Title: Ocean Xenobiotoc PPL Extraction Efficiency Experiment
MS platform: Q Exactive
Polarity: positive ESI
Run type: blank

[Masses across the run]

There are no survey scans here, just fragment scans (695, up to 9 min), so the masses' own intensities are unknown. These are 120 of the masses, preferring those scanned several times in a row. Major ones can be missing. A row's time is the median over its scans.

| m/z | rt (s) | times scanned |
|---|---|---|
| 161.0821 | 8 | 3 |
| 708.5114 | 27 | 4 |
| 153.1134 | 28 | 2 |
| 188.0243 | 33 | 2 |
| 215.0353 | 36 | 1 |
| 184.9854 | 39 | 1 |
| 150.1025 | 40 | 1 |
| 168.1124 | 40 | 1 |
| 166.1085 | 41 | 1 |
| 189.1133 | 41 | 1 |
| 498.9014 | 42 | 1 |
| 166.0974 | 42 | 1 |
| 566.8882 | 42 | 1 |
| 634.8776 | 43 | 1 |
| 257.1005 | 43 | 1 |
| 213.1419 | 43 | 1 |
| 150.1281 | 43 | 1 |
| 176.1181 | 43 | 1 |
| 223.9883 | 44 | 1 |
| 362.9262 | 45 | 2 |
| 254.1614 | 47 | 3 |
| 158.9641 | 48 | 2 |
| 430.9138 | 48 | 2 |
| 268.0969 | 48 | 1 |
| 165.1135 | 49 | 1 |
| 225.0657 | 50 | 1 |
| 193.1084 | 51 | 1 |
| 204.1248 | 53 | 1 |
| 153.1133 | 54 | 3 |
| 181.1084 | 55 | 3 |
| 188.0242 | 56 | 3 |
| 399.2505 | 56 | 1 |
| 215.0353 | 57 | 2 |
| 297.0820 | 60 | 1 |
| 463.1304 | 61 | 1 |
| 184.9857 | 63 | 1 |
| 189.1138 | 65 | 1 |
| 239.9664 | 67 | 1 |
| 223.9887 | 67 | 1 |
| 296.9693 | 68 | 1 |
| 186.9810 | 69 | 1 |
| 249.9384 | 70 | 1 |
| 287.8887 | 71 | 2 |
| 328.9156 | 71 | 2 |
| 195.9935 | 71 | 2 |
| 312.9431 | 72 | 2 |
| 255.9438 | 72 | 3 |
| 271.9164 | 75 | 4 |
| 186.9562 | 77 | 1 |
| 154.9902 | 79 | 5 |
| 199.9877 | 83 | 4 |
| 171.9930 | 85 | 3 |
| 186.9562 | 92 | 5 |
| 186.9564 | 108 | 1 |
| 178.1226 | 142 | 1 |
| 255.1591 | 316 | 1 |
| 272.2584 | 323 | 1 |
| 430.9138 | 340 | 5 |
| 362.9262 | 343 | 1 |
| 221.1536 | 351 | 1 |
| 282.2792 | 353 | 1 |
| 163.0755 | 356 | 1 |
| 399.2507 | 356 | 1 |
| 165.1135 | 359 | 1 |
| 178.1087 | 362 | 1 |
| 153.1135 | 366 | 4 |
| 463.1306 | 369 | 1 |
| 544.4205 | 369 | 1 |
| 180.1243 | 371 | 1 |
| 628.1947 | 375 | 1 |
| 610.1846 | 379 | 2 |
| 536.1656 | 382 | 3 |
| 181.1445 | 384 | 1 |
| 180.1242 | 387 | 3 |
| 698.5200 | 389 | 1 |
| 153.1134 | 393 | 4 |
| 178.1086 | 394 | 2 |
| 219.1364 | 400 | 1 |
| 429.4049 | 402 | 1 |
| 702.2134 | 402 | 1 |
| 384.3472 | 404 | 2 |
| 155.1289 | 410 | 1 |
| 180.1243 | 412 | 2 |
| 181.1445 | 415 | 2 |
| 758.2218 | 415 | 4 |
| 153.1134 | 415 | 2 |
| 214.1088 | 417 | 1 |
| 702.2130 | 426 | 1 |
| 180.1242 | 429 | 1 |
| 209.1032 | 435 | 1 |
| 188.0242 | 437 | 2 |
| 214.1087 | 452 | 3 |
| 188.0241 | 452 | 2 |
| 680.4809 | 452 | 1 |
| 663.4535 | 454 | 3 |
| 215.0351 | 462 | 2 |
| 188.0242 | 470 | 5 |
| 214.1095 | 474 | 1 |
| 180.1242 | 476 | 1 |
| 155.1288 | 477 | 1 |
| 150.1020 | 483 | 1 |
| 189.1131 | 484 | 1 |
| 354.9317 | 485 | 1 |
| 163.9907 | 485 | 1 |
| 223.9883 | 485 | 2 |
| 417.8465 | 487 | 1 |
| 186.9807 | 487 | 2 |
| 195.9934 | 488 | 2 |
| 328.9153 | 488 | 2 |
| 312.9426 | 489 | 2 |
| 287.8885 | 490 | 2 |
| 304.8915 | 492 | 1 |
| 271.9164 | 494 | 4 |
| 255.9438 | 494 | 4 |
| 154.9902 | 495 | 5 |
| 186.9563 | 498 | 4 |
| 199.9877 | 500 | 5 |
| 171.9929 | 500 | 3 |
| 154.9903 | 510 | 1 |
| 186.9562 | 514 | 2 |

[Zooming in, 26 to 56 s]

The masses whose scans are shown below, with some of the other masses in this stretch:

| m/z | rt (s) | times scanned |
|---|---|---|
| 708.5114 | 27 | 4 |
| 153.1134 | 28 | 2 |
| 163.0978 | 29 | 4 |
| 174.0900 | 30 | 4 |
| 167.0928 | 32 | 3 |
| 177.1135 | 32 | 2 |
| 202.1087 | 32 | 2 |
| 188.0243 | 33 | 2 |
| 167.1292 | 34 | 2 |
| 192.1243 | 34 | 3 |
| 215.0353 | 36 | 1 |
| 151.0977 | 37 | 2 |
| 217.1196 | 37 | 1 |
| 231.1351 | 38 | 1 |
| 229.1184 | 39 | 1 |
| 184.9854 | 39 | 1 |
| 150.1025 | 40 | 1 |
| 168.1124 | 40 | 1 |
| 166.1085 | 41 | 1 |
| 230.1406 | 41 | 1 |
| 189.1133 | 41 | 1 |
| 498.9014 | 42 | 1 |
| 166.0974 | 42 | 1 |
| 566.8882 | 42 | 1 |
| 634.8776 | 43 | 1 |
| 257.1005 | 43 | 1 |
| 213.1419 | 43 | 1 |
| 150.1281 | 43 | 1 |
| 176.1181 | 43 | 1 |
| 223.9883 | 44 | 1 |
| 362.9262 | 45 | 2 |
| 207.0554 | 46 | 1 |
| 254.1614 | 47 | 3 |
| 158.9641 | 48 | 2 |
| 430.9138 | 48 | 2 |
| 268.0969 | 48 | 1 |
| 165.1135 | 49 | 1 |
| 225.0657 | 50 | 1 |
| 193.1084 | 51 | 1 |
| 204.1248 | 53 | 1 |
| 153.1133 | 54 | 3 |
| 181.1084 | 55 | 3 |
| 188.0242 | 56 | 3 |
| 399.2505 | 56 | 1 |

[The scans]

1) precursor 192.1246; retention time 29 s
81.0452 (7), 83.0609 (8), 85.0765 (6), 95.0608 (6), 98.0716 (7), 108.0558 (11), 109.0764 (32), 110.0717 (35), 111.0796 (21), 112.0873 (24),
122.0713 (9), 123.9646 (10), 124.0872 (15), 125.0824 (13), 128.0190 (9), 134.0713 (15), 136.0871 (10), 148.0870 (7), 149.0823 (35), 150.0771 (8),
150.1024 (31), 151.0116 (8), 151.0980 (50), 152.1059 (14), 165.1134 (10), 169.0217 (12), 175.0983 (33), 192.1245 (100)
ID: Composition C9H14N5+; not identified further. Confidence 1.00.
Assigned peaks: 81.0452 = C4H5N2+; 83.0609 = C4H7N2+; 85.0765 = C4H9N2+; 95.0608 = C5H7N2+ (C4H7N3 lost); 98.0716 = C4H8N3+ (C5H6N2 lost); 108.0558 = C5H6N3+ (C4H8N2 lost); 109.0764 = C6H9N2+ (C3H5N3 lost); 110.0717 = C5H8N3+ (C4H6N2 lost); 112.0873 = C5H10N3+ (C4H4N2 lost); 122.0713 = C6H8N3+ (C3H6N2 lost); 124.0872 = C6H10N3+ (C3H4N2 lost); 125.0824 = C5H9N4+ (C4H5N lost); 134.0713 = C7H8N3+ (C2H6N2 lost); 136.0871 = C7H10N3+ (C2H4N2 lost); 148.0870 = C8H10N3+ (CH4N2 lost); 149.0823 = C7H9N4+ (C2H5N lost); 150.0771 = C6H8N5+ (C3H6 lost); 150.1024 = C8H12N3+ (CH2N2 lost); 151.0980 = C7H11N4+ (C2H3N lost); 152.1059 = C7H12N4+•; 165.1134 = C8H13N4+ (HCN lost); 175.0983 = C9H11N4+ (NH3 lost); 192.1245 = C9H14N5+ (precursor)

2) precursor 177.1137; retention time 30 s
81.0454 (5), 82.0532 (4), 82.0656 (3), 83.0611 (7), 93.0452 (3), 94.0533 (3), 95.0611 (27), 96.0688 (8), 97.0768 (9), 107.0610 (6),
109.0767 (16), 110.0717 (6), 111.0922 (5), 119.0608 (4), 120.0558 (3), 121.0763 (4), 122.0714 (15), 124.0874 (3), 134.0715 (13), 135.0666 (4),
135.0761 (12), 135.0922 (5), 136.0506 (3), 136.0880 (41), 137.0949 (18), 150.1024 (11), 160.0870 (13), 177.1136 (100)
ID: Composition C9H13N4+; not identified further. Confidence 1.00.
Assigned peaks: 81.0454 = C4H5N2+ (C5H8N2 lost); 82.0656 = C5H8N+ (C4H5N3 lost); 83.0611 = C4H7N2+ (C5H6N2 lost); 93.0452 = C5H5N2+ (C4H8N2 lost); 95.0611 = C5H7N2+ (C4H6N2 lost); 97.0768 = C5H9N2+ (C4H4N2 lost); 107.0610 = C6H7N2+ (C3H6N2 lost); 109.0767 = C6H9N2+ (C3H4N2 lost); 110.0717 = C5H8N3+ (C4H5N lost); 111.0922 = C6H11N2+ (C3H2N2 lost); 119.0608 = C7H7N2+ (C2H6N2 lost); 120.0558 = C6H6N3+ (C3H7N lost); 121.0763 = C7H9N2+ (C2H4N2 lost); 122.0714 = C6H8N3+ (C3H5N lost); 124.0874 = C6H10N3+ (C3H3N lost); 134.0715 = C7H8N3+ (C2H5N lost); 135.0666 = C6H7N4+ (C3H6 lost); 135.0922 = C8H11N2+ (CH2N2 lost); 136.0880 = C7H10N3+ (C2H3N lost); 137.0949 = C7H11N3+•; 150.1024 = C8H12N3+ (HCN lost); 160.0870 = C9H10N3+ (NH3 lost); 177.1136 = C9H13N4+ (precursor)

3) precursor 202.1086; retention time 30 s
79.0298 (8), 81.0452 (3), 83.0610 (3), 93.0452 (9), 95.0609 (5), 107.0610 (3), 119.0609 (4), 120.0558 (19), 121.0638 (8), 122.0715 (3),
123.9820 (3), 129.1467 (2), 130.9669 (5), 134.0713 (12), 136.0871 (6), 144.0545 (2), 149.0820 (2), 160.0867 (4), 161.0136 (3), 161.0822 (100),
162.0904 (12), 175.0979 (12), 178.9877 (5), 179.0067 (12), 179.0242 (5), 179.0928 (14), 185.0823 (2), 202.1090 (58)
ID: Composition C10H12N5+; not identified further. Confidence 0.99.
Assigned peaks: 79.0298 = C4H3N2+; 93.0452 = C5H5N2+; 95.0609 = C5H7N2+; 119.0609 = C7H7N2+ (C3H5N3 lost); 120.0558 = C6H6N3+ (C4H6N2 lost); 134.0713 = C7H8N3+ (C3H4N2 lost); 136.0871 = C7H10N3+ (C3H2N2 lost); 160.0867 = C9H10N3+ (CH2N2 lost); 161.0822 = C8H9N4+ (C2H3N lost); 162.0904 = C8H10N4+•; 175.0979 = C9H11N4+ (HCN lost); 202.1090 = C10H12N5+ (precursor)

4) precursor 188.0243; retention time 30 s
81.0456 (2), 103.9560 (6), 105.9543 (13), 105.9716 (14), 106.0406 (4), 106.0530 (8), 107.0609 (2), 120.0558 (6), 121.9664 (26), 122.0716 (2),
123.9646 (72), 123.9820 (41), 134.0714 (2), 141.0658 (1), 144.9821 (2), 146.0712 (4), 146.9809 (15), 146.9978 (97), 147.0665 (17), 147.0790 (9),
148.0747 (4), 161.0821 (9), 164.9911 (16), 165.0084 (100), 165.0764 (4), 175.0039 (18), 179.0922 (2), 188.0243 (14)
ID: Likely iron adduct ion: FeC5H12N2O2+. Confidence 0.81.

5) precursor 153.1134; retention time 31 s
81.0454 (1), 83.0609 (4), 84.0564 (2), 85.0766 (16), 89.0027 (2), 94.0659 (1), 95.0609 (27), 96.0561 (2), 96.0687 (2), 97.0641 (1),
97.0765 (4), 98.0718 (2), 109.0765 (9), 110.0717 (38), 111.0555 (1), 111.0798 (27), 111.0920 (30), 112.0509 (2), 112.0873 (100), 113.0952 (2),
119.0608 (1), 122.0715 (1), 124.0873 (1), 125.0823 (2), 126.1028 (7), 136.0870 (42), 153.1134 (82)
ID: Composition C7H13N4+; not identified further. Confidence 1.00.
Assigned peaks: 83.0609 = C4H7N2+ (C3H6N2 lost); 85.0766 = C4H9N2+ (C3H4N2 lost); 95.0609 = C5H7N2+ (C2H6N2 lost); 109.0765 = C6H9N2+ (CH4N2 lost); 110.0717 = C5H8N3+ (C2H5N lost); 111.0920 = C6H11N2+ (CH2N2 lost); 112.0873 = C5H10N3+ (C2H3N lost); 126.1028 = C6H12N3+ (HCN lost); 136.0870 = C7H10N3+ (NH3 lost); 153.1134 = C7H13N4+ (precursor)

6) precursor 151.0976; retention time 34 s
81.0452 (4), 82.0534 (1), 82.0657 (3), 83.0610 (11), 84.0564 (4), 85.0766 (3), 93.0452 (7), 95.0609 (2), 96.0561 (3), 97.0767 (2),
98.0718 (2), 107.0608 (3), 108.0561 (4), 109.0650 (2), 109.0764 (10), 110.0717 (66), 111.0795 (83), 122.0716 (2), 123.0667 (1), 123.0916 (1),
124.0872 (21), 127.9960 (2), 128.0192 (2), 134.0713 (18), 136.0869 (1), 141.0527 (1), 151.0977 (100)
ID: Composition C7H11N4+; not identified further. Confidence 0.99.
Assigned peaks: 81.0452 = C4H5N2+ (C3H6N2 lost); 82.0657 = C5H8N+ (C2H3N3 lost); 83.0610 = C4H7N2+ (C3H4N2 lost); 84.0564 = C3H6N3+ (C4H5N lost); 93.0452 = C5H5N2+ (C2H6N2 lost); 108.0561 = C5H6N3+ (C2H5N lost); 109.0764 = C6H9N2+ (CH2N2 lost); 110.0717 = C5H8N3+ (C2H3N lost); 124.0872 = C6H10N3+ (HCN lost); 134.0713 = C7H8N3+ (NH3 lost); 151.0977 = C7H11N4+ (precursor)

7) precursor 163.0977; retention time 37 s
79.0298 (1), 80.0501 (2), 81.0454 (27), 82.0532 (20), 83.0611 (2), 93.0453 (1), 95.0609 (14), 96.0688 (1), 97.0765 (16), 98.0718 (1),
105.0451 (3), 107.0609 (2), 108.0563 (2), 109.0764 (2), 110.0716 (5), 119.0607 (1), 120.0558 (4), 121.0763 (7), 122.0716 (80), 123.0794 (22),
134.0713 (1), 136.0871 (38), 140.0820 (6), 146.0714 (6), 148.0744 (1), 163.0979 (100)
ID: Composition C8H11N4+; not identified further. Confidence 1.00.
Assigned peaks: 81.0454 = C4H5N2+ (C4H6N2 lost); 95.0609 = C5H7N2+ (C3H4N2 lost); 97.0765 = C5H9N2+ (C3H2N2 lost); 110.0716 = C5H8N3+ (C3H3N lost); 120.0558 = C6H6N3+ (C2H5N lost); 121.0763 = C7H9N2+ (CH2N2 lost); 122.0716 = C6H8N3+ (C2H3N lost); 123.0794 = C6H9N3+•; 136.0871 = C7H10N3+ (HCN lost); 146.0714 = C8H8N3+ (NH3 lost); 163.0979 = C8H11N4+ (precursor)

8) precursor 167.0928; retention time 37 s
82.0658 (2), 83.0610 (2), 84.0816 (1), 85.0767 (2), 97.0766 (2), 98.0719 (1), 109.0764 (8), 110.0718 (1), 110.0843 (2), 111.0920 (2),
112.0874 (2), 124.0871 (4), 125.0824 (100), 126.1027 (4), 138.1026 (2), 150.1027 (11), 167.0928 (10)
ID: C7H11N4O+; most likely C7H10N4O as [M+H]+. No structure assigned. Confidence 0.94. Likely class: Organonitrogen compounds.
Candidates for C7H10N4O [M+H]+, with the chance of each: CC(=O)Nc1nc(C)nc(C)n1 (in silico) (0.06); CC(=O)Nc1nnc(C)c(C)n1 (in silico) (0.05); N-[6-(methylamino)pyrimidin-4-yl]acetamide, CNc1cc(NC(C)=O)ncn1 (0.04); not listed (0.85)
Assigned peaks: 109.0764 = C6H9N2+ (CH2N2O lost); 125.0824 = C5H9N4+ (C2H2O lost); 167.0928 = C7H11N4O+ (precursor)

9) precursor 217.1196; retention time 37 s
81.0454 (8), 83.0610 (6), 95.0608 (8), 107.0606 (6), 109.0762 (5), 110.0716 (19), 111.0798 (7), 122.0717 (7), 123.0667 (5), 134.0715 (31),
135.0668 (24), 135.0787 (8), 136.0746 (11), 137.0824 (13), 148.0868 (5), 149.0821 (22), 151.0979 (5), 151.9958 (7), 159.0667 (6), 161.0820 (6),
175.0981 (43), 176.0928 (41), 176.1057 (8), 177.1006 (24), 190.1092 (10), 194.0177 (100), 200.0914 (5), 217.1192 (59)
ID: Best ion formula, uncertain: C10H13N6+. This spectrum alone may not be enough to confirm it.

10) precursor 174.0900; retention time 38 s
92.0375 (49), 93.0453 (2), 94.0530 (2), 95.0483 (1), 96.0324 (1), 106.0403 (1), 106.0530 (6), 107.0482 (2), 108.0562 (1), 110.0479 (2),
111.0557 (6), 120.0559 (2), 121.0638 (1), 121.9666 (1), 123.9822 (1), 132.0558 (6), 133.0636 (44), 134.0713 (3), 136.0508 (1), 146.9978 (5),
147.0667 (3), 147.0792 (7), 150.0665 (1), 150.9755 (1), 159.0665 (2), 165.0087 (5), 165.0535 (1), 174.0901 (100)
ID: Mass differences fit HCN to 147.0792. Low-mass fragments fit 134.0713 C7H8N3+, 132.0558 C7H6N3+. No formula scored well. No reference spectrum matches.

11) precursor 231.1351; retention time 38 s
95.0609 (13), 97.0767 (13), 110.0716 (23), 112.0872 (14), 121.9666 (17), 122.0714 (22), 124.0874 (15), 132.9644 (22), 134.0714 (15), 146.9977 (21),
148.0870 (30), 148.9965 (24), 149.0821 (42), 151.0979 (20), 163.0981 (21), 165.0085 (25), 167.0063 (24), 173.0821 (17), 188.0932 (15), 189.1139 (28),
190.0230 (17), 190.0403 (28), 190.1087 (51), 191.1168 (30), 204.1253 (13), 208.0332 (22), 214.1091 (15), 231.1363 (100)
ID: Best ion formula, uncertain: C11H15N6+. Confidence 0.59.
Assigned peaks: 95.0609 = C5H7N2+; 97.0767 = C5H9N2+; 110.0716 = C5H8N3+; 112.0872 = C5H10N3+; 122.0714 = C6H8N3+; 124.0874 = C6H10N3+; 134.0714 = C7H8N3+ (C4H7N3 lost); 148.0870 = C8H10N3+ (C3H5N3 lost); 149.0821 = C7H9N4+ (C4H6N2 lost); 151.0979 = C7H11N4+ (C4H4N2 lost); 163.0981 = C8H11N4+ (C3H4N2 lost); 173.0821 = C9H9N4+ (C2H6N2 lost); 188.0932 = C9H10N5+ (C2H5N lost); 189.1139 = C10H13N4+ (CH2N2 lost); 190.1087 = C9H12N5+ (C2H3N lost); 191.1168 = C9H13N5+•; 204.1253 = C10H14N5+ (HCN lost); 214.1091 = C11H12N5+ (NH3 lost); 231.1363 = C11H15N6+ (precursor)

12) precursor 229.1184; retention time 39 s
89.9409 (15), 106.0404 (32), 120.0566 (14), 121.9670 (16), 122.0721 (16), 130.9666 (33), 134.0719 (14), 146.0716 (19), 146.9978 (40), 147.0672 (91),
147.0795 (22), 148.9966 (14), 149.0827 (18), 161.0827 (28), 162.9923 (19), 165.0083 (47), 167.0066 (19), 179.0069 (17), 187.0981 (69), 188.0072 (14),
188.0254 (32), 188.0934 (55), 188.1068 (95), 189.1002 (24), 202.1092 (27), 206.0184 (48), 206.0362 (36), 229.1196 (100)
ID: Mass differences fit HCN to 202.1092. Low-mass fragments fit 161.0827 C8H9N4+, 149.0827 C7H9N4+, 147.0672 C7H7N4+, 146.0716 C8H8N3+, 134.0719 C7H8N3+, 122.0721 C6H8N3+, 106.0404 C5H4N3+. No formula scored well. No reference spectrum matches.

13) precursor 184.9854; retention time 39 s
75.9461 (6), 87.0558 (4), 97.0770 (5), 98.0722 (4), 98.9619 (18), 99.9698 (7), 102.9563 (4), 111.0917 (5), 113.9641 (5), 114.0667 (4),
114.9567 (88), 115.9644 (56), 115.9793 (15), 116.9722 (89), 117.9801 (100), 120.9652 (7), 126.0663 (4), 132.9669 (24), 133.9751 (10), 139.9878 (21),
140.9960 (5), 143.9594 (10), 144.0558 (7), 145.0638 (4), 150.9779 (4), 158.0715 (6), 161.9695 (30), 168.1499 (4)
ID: Reads as inorganic or metal-containing ion. Confidence 0.80.

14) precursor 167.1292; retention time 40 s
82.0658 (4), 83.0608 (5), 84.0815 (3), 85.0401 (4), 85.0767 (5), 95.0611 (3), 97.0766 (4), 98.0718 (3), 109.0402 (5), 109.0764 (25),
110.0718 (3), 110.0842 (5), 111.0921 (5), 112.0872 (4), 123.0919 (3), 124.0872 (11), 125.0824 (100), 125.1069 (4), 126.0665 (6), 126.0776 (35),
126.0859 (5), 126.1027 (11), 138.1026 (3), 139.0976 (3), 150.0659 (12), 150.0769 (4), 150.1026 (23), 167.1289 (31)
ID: Composition C8H15N4+; not identified further. Confidence 0.99.
Assigned peaks: 82.0658 = C5H8N+ (C3H7N3 lost); 83.0608 = C4H7N2+ (C4H8N2 lost); 85.0767 = C4H9N2+ (C4H6N2 lost); 109.0764 = C6H9N2+ (C2H6N2 lost); 111.0921 = C6H11N2+ (C2H4N2 lost); 124.0872 = C6H10N3+ (C2H5N lost); 125.0824 = C5H9N4+ (C3H6 lost); 125.1069 = C7H13N2+ (CH2N2 lost); 126.1027 = C6H12N3+ (C2H3N lost); 150.1026 = C8H12N3+ (NH3 lost); 167.1289 = C8H15N4+ (precursor)

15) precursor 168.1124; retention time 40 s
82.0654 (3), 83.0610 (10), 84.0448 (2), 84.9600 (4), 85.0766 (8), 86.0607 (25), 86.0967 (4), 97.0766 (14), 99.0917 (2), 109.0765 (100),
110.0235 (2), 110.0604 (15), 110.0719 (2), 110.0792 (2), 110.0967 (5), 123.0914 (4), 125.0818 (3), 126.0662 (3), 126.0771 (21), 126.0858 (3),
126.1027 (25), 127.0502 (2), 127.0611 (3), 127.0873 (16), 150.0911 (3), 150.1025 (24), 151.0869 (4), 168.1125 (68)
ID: C8H14N3O+; most likely C8H13N3O as [M+H]+. No structure assigned. Confidence 0.72.
Assigned peaks: 83.0610 = C4H7N2+ (C4H7NO lost); 85.0766 = C4H9N2+ (C4H5NO lost); 86.0607 = C4H8NO+ (C4H6N2 lost); 97.0766 = C5H9N2+ (C3H5NO lost); 109.0765 = C6H9N2+ (C2H5NO lost); 110.0604 = C6H8NO+ (C2H6N2 lost); 110.0967 = C7H12N+ (CH2N2O lost); 123.0914 = C7H11N2+ (CH3NO lost); 126.1027 = C6H12N3+ (C2H2O lost); 127.0873 = C6H11N2O+ (C2H3N lost); 150.1025 = C8H12N3+ (H2O lost); 151.0869 = C8H11N2O+ (NH3 lost); 168.1125 = C8H14N3O+ (precursor)

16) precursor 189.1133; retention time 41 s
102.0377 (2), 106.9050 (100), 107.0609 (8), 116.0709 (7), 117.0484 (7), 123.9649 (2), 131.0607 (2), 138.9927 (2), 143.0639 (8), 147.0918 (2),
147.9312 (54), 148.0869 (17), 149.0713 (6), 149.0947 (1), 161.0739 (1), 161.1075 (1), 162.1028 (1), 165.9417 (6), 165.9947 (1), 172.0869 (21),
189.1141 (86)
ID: Composition C10H13N4+; not identified further. Possibly formed in the source.

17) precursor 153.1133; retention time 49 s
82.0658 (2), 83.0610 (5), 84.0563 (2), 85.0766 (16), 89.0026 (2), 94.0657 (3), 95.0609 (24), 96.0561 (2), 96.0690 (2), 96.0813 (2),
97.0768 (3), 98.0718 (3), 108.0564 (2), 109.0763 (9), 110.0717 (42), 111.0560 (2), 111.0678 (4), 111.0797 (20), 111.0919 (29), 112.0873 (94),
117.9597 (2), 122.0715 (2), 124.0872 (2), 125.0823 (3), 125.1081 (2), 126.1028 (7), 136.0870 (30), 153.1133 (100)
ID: Composition C7H13N4+; not identified further. Confidence 1.00.
Assigned peaks: 83.0610 = C4H7N2+ (C3H6N2 lost); 85.0766 = C4H9N2+ (C3H4N2 lost); 95.0609 = C5H7N2+ (C2H6N2 lost); 109.0763 = C6H9N2+ (CH4N2 lost); 110.0717 = C5H8N3+ (C2H5N lost); 111.0678 = C4H7N4+ (C3H6 lost); 111.0919 = C6H11N2+ (CH2N2 lost); 112.0873 = C5H10N3+ (C2H3N lost); 126.1028 = C6H12N3+ (HCN lost); 136.0870 = C7H10N3+ (NH3 lost); 153.1133 = C7H13N4+ (precursor)

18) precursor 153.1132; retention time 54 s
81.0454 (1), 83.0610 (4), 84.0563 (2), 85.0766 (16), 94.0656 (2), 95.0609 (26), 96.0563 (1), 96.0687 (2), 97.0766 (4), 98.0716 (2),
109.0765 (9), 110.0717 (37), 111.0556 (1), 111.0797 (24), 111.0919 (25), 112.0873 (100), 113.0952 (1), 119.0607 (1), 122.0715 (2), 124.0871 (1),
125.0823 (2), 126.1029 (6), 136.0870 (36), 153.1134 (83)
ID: Composition C7H13N4+; not identified further. Confidence 1.00.
Assigned peaks: 83.0610 = C4H7N2+ (C3H6N2 lost); 85.0766 = C4H9N2+ (C3H4N2 lost); 95.0609 = C5H7N2+ (C2H6N2 lost); 109.0765 = C6H9N2+ (CH4N2 lost); 110.0717 = C5H8N3+ (C2H5N lost); 111.0919 = C6H11N2+ (CH2N2 lost); 112.0873 = C5H10N3+ (C2H3N lost); 126.1029 = C6H12N3+ (HCN lost); 136.0870 = C7H10N3+ (NH3 lost); 153.1134 = C7H13N4+ (precursor)

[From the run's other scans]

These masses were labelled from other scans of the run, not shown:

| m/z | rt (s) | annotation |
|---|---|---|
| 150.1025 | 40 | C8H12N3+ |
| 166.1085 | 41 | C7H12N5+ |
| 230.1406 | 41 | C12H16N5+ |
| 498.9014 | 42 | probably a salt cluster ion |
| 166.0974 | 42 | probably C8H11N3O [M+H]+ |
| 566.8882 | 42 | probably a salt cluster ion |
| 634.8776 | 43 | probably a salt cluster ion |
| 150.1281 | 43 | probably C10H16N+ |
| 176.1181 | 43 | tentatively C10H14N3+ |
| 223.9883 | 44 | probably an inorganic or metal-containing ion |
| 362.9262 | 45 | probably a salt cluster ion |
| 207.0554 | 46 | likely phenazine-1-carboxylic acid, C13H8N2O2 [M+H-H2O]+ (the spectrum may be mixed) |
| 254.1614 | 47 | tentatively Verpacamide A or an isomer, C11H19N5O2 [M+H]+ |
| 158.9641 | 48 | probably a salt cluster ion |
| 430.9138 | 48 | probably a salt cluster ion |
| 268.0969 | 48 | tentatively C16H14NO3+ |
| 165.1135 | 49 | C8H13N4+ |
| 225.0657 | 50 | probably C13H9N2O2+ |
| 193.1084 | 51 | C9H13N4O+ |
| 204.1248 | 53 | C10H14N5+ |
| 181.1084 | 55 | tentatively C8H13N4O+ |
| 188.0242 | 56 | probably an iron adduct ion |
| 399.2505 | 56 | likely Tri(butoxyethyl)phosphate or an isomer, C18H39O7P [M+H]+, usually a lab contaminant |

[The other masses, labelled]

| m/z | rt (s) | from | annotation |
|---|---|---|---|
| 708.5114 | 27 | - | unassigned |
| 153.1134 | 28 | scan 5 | C7H13N4+ |
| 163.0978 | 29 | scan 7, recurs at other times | C8H11N4+ (perhaps background, or a peak's tail) |
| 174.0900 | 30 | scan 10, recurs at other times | unassigned (perhaps background, or a peak's tail) |
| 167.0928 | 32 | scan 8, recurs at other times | probably C7H10N4O [M+H]+ (perhaps background, or a peak's tail) |
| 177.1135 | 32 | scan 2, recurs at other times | C9H13N4+ (perhaps background, or a peak's tail) |
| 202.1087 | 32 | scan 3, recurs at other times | C10H12N5+ (perhaps background, or a peak's tail) |
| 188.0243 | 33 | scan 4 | probably an iron adduct ion |
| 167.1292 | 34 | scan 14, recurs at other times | C8H15N4+ (perhaps background, or a peak's tail) |
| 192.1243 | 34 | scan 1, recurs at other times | C9H14N5+ (perhaps background, or a peak's tail) |
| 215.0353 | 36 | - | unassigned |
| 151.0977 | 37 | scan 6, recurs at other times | C7H11N4+ (perhaps background, or a peak's tail) |
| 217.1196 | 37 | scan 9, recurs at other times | tentatively C10H13N6+ (perhaps background, or a peak's tail) |
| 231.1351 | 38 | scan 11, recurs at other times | tentatively C11H15N6+ (perhaps background, or a peak's tail) |
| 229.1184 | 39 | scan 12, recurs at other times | unassigned (perhaps background, or a peak's tail) |
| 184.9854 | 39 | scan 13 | probably an inorganic or metal-containing ion |
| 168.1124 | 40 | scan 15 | probably C8H13N3O [M+H]+ |
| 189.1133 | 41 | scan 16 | probably C10H13N4+ |
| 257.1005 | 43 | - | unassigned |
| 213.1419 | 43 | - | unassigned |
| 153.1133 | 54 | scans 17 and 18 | C7H13N4+ |